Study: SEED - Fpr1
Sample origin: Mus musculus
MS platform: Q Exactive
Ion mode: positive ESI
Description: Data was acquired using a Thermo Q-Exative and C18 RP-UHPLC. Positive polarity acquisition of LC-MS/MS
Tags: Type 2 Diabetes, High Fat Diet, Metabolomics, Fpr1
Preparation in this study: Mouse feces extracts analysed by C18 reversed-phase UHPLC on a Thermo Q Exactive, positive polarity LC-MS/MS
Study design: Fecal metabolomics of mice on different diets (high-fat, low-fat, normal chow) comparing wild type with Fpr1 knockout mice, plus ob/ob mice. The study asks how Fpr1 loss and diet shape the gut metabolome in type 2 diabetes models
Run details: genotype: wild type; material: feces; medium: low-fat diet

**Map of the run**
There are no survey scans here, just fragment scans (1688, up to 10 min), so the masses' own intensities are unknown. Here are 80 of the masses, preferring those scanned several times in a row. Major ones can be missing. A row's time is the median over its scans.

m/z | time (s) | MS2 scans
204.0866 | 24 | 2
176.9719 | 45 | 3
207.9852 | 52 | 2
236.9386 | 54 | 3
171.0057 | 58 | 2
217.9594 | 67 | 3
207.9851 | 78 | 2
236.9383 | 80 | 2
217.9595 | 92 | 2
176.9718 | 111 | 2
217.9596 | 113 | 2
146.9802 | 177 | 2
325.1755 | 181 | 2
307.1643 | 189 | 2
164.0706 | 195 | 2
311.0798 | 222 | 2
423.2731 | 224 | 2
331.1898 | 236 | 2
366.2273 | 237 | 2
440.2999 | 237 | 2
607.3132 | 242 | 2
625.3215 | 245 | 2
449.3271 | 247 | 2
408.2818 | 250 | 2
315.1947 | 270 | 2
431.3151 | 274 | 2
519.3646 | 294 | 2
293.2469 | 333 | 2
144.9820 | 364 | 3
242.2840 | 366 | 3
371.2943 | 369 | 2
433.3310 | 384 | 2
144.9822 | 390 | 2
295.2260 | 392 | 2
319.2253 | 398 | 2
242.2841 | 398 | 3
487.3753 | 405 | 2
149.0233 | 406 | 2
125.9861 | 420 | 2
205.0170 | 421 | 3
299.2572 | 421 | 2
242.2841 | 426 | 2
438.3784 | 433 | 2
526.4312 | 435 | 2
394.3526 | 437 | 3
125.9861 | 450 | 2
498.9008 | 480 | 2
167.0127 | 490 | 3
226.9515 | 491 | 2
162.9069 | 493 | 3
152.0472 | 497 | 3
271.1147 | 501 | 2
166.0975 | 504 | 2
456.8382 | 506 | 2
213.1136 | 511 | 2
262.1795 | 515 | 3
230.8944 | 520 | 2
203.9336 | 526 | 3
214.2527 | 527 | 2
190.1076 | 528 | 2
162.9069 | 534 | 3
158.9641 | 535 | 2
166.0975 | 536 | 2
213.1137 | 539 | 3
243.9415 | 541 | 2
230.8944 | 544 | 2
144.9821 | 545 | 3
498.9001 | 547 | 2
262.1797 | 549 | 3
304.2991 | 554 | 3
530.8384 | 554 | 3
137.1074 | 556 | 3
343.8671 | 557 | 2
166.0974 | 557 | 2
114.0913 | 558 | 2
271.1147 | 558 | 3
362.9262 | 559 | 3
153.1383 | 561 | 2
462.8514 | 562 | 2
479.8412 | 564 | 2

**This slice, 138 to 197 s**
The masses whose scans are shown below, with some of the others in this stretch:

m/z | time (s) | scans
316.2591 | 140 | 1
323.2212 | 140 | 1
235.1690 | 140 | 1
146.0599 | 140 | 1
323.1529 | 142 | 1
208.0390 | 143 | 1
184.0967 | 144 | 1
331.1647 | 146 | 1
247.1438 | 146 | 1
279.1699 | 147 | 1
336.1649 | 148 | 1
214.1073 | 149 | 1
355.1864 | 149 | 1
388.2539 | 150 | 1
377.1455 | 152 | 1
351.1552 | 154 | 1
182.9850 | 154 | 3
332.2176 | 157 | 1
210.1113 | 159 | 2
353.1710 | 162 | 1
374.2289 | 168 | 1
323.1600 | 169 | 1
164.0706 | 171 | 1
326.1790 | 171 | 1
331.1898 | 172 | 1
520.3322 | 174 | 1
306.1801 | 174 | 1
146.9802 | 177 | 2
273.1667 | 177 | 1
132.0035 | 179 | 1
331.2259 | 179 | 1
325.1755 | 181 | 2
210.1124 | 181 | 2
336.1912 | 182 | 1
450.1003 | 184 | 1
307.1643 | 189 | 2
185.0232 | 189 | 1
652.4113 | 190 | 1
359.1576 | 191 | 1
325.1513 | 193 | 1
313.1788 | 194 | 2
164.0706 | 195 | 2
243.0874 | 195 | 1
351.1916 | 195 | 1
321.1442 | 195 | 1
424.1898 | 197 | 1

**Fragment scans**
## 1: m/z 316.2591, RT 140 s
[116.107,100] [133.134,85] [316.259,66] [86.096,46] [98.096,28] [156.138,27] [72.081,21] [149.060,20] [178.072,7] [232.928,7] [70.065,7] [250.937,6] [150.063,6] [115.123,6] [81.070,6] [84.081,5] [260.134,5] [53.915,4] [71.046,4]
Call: C16H34N3O3+; most likely C16H33N3O3 as [M+H]+. No structure assigned. Class: Carboxylic acids and derivatives. A better scan would help confirm this.
Annotated peaks:
m/z 316.259 C16H34N3O3+ precursor
m/z 156.138 C9H18NO+ loss of C7H16N2O2
m/z 149.060 C9H9O2+
m/z 133.134 C6H17N2O+ loss of C10H17NO2
m/z 116.107 C6H14NO+
m/z 115.123 C6H15N2+
m/z 98.096 C6H12N+
m/z 86.096 C5H12N+
m/z 84.081 C5H10N+
m/z 81.070 C6H9+
m/z 72.081 C4H10N+
m/z 70.065 C4H8N+

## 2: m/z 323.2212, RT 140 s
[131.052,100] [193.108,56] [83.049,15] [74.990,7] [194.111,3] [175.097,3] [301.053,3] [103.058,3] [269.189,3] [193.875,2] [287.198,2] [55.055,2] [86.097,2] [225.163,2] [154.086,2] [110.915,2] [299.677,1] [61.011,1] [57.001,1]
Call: Tentative composition C19H31O4+. Another ion of the same compound would help confirm this. Much of the strong signal is not assigned to this ion.

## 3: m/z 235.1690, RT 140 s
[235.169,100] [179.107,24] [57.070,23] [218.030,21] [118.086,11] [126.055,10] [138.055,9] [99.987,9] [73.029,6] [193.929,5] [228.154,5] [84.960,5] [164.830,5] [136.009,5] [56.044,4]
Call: Tentatively 3,5-Ditert-butyl-4-hydroxybenzaldehyde, CC(C)(C)c1cc(C=O)cc(C(C)(C)C)c1O or a related isomer (C15H22O2, [M+H]+).

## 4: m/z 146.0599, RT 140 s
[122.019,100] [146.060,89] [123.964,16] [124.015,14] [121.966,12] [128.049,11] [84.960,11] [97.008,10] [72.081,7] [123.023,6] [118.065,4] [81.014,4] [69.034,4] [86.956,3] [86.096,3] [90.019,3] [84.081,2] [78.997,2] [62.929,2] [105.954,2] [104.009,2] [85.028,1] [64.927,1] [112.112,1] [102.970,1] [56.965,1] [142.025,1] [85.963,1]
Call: Tentative composition C9H8NO+. Much of the strong signal is not assigned to this ion.

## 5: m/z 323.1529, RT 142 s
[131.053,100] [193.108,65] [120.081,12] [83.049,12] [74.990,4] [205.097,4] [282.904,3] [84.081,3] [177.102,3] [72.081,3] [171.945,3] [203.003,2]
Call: Low-mass fragments fit 120.081 C8H10N+, 83.049 C5H7O+. Candidate ion formulas, none certain: C15H23N4O2S+ 0.43. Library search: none.

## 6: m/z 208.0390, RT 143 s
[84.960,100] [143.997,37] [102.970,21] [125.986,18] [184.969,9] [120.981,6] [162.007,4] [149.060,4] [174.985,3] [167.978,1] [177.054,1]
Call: Likely calcium adduct ion: CaC7H10N3O2+.

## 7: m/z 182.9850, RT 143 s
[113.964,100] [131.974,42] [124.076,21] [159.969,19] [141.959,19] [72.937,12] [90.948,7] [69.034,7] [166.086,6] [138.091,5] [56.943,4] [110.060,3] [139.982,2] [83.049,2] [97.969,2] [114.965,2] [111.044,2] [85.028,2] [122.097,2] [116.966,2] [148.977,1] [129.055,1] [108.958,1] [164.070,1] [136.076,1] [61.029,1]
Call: Likely inorganic or metal-containing ion.

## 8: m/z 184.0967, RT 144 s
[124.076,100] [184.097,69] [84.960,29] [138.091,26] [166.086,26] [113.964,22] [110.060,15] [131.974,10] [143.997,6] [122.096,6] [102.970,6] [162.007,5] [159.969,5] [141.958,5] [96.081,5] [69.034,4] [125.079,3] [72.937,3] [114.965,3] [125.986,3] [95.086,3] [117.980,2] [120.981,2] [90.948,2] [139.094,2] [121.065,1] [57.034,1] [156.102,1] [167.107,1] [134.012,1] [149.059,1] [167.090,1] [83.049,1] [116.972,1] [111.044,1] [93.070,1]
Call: C9H14NO3+; most likely C9H13NO3 as [M+H]+. No structure assigned.
Annotated peaks:
m/z 184.097 C9H14NO3+ precursor
m/z 166.086 C9H12NO2+ loss of H2O
m/z 138.091 C8H12NO+ loss of CH2O2
m/z 124.076 C7H10NO+ loss of C2H4O2
m/z 122.096 C8H12N+ loss of CH2O3
m/z 110.060 C6H8NO+ loss of C3H6O2
m/z 96.081 C6H10N+ loss of C3H4O3
Candidates for C9H13NO3 [M+H]+, with the chance of each:
0.07 CC1(C)OC(=O)C2C(=O)NCCC21
0.04 O=C(O)CC12CCCN1C(=O)CC2 (in silico)
0.89 other

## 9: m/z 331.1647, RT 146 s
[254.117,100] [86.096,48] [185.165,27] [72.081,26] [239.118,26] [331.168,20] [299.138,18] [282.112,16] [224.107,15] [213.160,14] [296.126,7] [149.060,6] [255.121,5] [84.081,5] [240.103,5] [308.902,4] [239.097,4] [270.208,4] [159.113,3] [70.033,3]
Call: Precursor loses CH4O to 299.138. Candidate ion formulas, none certain: C18H23N2O4+ 0.90. The first would be C18H22N2O4 as [M+H]+. Assuming C18H23N2O4+: peaks explained: 299.138 C17H19N2O3+, 282.112 C17H16NO3+, 254.117 C16H16NO2+, 240.103 C15H14NO2+, 239.118 C15H15N2O+, 224.107 C15H14NO+, 149.060 C9H9O2+, 86.096 C5H12N+, 84.081 C5H10N+, 72.081 C4H10N+. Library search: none.

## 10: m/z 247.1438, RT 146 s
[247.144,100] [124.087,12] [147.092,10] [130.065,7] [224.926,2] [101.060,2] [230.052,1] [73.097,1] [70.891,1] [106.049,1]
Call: The ion is C14H19N2O2+. A better scan would help confirm this.
Annotated peaks:
m/z 247.144 C14H19N2O2+ precursor
m/z 147.092 C9H11N2+ loss of C5H8O2
m/z 130.065 C9H8N+ loss of C5H11NO2
m/z 101.060 C5H9O2+ loss of C9H10N2

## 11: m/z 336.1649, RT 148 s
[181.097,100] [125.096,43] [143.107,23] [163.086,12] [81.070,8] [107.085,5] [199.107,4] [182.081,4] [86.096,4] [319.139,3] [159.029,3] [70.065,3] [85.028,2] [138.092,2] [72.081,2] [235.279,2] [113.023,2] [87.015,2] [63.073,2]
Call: The ion is C14H26NO8+. A better scan would help confirm this. Much of the strong signal is not assigned to this ion.

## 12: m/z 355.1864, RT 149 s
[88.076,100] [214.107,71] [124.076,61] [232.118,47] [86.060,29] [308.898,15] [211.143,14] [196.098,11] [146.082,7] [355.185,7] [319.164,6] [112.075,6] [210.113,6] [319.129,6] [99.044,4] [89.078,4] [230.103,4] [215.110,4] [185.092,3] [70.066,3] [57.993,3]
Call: Candidate ion formulas, none certain: C17H27N2O6+ 0.53. Assuming C17H27N2O6+: peaks explained: 319.164 C17H23N2O4+, 232.118 C10H18NO5+, 214.107 C10H16NO4+, 211.143 C11H19N2O2+, 210.113 C11H16NO3+, 196.098 C10H14NO3+, 146.082 C6H12NO3+, 124.076 C7H10NO+, 112.075 C6H10NO+, 88.076 C4H10NO+, 86.060 C4H8NO+. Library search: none.

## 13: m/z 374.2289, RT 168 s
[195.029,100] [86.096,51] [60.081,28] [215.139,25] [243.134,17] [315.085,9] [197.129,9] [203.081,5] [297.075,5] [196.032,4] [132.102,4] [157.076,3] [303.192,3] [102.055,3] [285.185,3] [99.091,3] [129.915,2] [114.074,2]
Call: C17H32N3O6+; most likely C17H31N3O6 as [M+H]+. No structure assigned. A better scan would help confirm this.
Annotated peaks:
m/z 243.134 C11H19N2O4+ loss of C6H13NO2
m/z 215.139 C10H19N2O3+ loss of C7H13NO3
m/z 203.081 C11H11N2O2+
m/z 197.129 C10H17N2O2+ loss of C7H15NO4
m/z 195.029 C9H7O5+
m/z 86.096 C5H12N+
m/z 60.081 C3H10N+

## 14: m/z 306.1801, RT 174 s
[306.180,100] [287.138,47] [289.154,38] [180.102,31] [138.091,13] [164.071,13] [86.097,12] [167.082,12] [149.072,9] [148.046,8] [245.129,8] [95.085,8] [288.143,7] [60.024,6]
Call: Precursor loses NH3 to 289.154. Candidate ion formulas, none certain: C16H24N3O3+ 0.74. The first would be C16H23N3O3 as [M+H]+. Assuming C16H24N3O3+: assigned product ions: 289.154 C16H21N2O3+, 245.129 C14H17N2O2+, 180.102 C10H14NO2+, 167.082 C8H11N2O2+, 164.071 C9H10NO2+, 149.072 C8H9N2O+, 138.091 C8H12NO+, 95.085 C7H11+, 86.097 C5H12N+. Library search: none.

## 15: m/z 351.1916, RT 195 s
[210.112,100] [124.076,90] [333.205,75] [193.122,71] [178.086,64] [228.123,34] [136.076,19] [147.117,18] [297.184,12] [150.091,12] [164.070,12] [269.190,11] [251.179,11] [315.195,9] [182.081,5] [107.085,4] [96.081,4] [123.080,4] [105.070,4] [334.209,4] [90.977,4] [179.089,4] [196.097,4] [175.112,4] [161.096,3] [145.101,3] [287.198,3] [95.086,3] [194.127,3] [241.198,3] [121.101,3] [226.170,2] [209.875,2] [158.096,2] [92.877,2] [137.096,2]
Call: Low-mass fragments fit 150.091 C9H12NO+, 147.117 C11H15+, 136.076 C8H10NO+, 124.076 C7H10NO+. Formula: undetermined. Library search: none.

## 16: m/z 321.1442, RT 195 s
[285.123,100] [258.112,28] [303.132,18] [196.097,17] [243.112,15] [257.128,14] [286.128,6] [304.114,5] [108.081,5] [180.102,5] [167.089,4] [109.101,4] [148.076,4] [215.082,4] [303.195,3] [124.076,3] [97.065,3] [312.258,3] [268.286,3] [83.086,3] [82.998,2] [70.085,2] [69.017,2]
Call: C16H21N2O5+; most likely C16H20N2O5 as [M+H]+. No structure assigned.
Annotated peaks:
m/z 285.123 C16H17N2O3+ loss of 2 H2O
m/z 258.112 C15H16NO3+ loss of CH5NO2
m/z 257.128 C15H17N2O2+ loss of CH2O2 + H2O
m/z 243.112 C14H15N2O2+ loss of C2H6O3
m/z 196.097 C10H14NO3+ loss of C6H7NO2
m/z 180.102 C10H14NO2+ loss of C6H7NO3
m/z 108.081 C7H10N+

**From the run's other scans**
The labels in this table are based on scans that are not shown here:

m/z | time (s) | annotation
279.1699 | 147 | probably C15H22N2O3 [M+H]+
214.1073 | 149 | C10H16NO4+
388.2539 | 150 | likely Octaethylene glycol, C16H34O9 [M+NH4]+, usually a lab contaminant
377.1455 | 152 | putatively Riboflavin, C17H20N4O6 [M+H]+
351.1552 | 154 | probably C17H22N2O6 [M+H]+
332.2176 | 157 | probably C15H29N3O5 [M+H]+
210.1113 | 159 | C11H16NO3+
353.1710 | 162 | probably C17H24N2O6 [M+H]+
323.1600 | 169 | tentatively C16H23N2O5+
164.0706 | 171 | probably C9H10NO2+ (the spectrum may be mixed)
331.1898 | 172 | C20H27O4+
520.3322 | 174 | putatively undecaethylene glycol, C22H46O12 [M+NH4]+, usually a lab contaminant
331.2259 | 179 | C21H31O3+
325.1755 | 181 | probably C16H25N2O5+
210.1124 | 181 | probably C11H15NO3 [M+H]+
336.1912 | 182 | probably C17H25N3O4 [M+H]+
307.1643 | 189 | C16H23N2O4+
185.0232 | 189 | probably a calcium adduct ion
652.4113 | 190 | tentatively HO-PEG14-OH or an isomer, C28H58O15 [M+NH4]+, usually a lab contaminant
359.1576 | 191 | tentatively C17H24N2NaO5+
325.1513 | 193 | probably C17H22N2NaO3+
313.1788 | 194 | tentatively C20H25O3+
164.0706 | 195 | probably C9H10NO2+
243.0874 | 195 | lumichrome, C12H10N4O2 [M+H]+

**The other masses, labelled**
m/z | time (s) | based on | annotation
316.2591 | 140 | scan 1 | probably C16H33N3O3 [M+H]+
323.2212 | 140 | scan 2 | tentatively C19H31O4+ (the spectrum may be mixed)
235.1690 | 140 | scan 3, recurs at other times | tentatively 3,5-Ditert-butyl-4-hydroxybenzaldehyde or an isomer, C15H22O2 [M+H]+, usually a lab contaminant (perhaps background, or a peak's tail)
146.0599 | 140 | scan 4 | tentatively C9H8NO+ (the spectrum may be mixed)
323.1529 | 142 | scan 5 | unlabelled
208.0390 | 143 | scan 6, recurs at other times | probably a calcium adduct ion (perhaps background, or a peak's tail)
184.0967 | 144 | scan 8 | probably C9H13NO3 [M+H]+
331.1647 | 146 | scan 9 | unlabelled
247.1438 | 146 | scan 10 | probably C14H19N2O2+
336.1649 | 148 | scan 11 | probably C14H26NO8+ (the spectrum may be mixed)
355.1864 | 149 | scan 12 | unlabelled
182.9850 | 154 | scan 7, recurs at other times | probably an inorganic or metal-containing ion (perhaps background, or a peak's tail)
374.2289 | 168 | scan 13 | probably C17H31N3O6 [M+H]+
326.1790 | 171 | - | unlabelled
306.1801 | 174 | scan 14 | unlabelled
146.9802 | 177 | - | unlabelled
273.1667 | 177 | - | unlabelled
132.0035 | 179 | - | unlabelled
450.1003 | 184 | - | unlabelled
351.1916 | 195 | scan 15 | unlabelled
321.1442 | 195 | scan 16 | probably C16H20N2O5 [M+H]+
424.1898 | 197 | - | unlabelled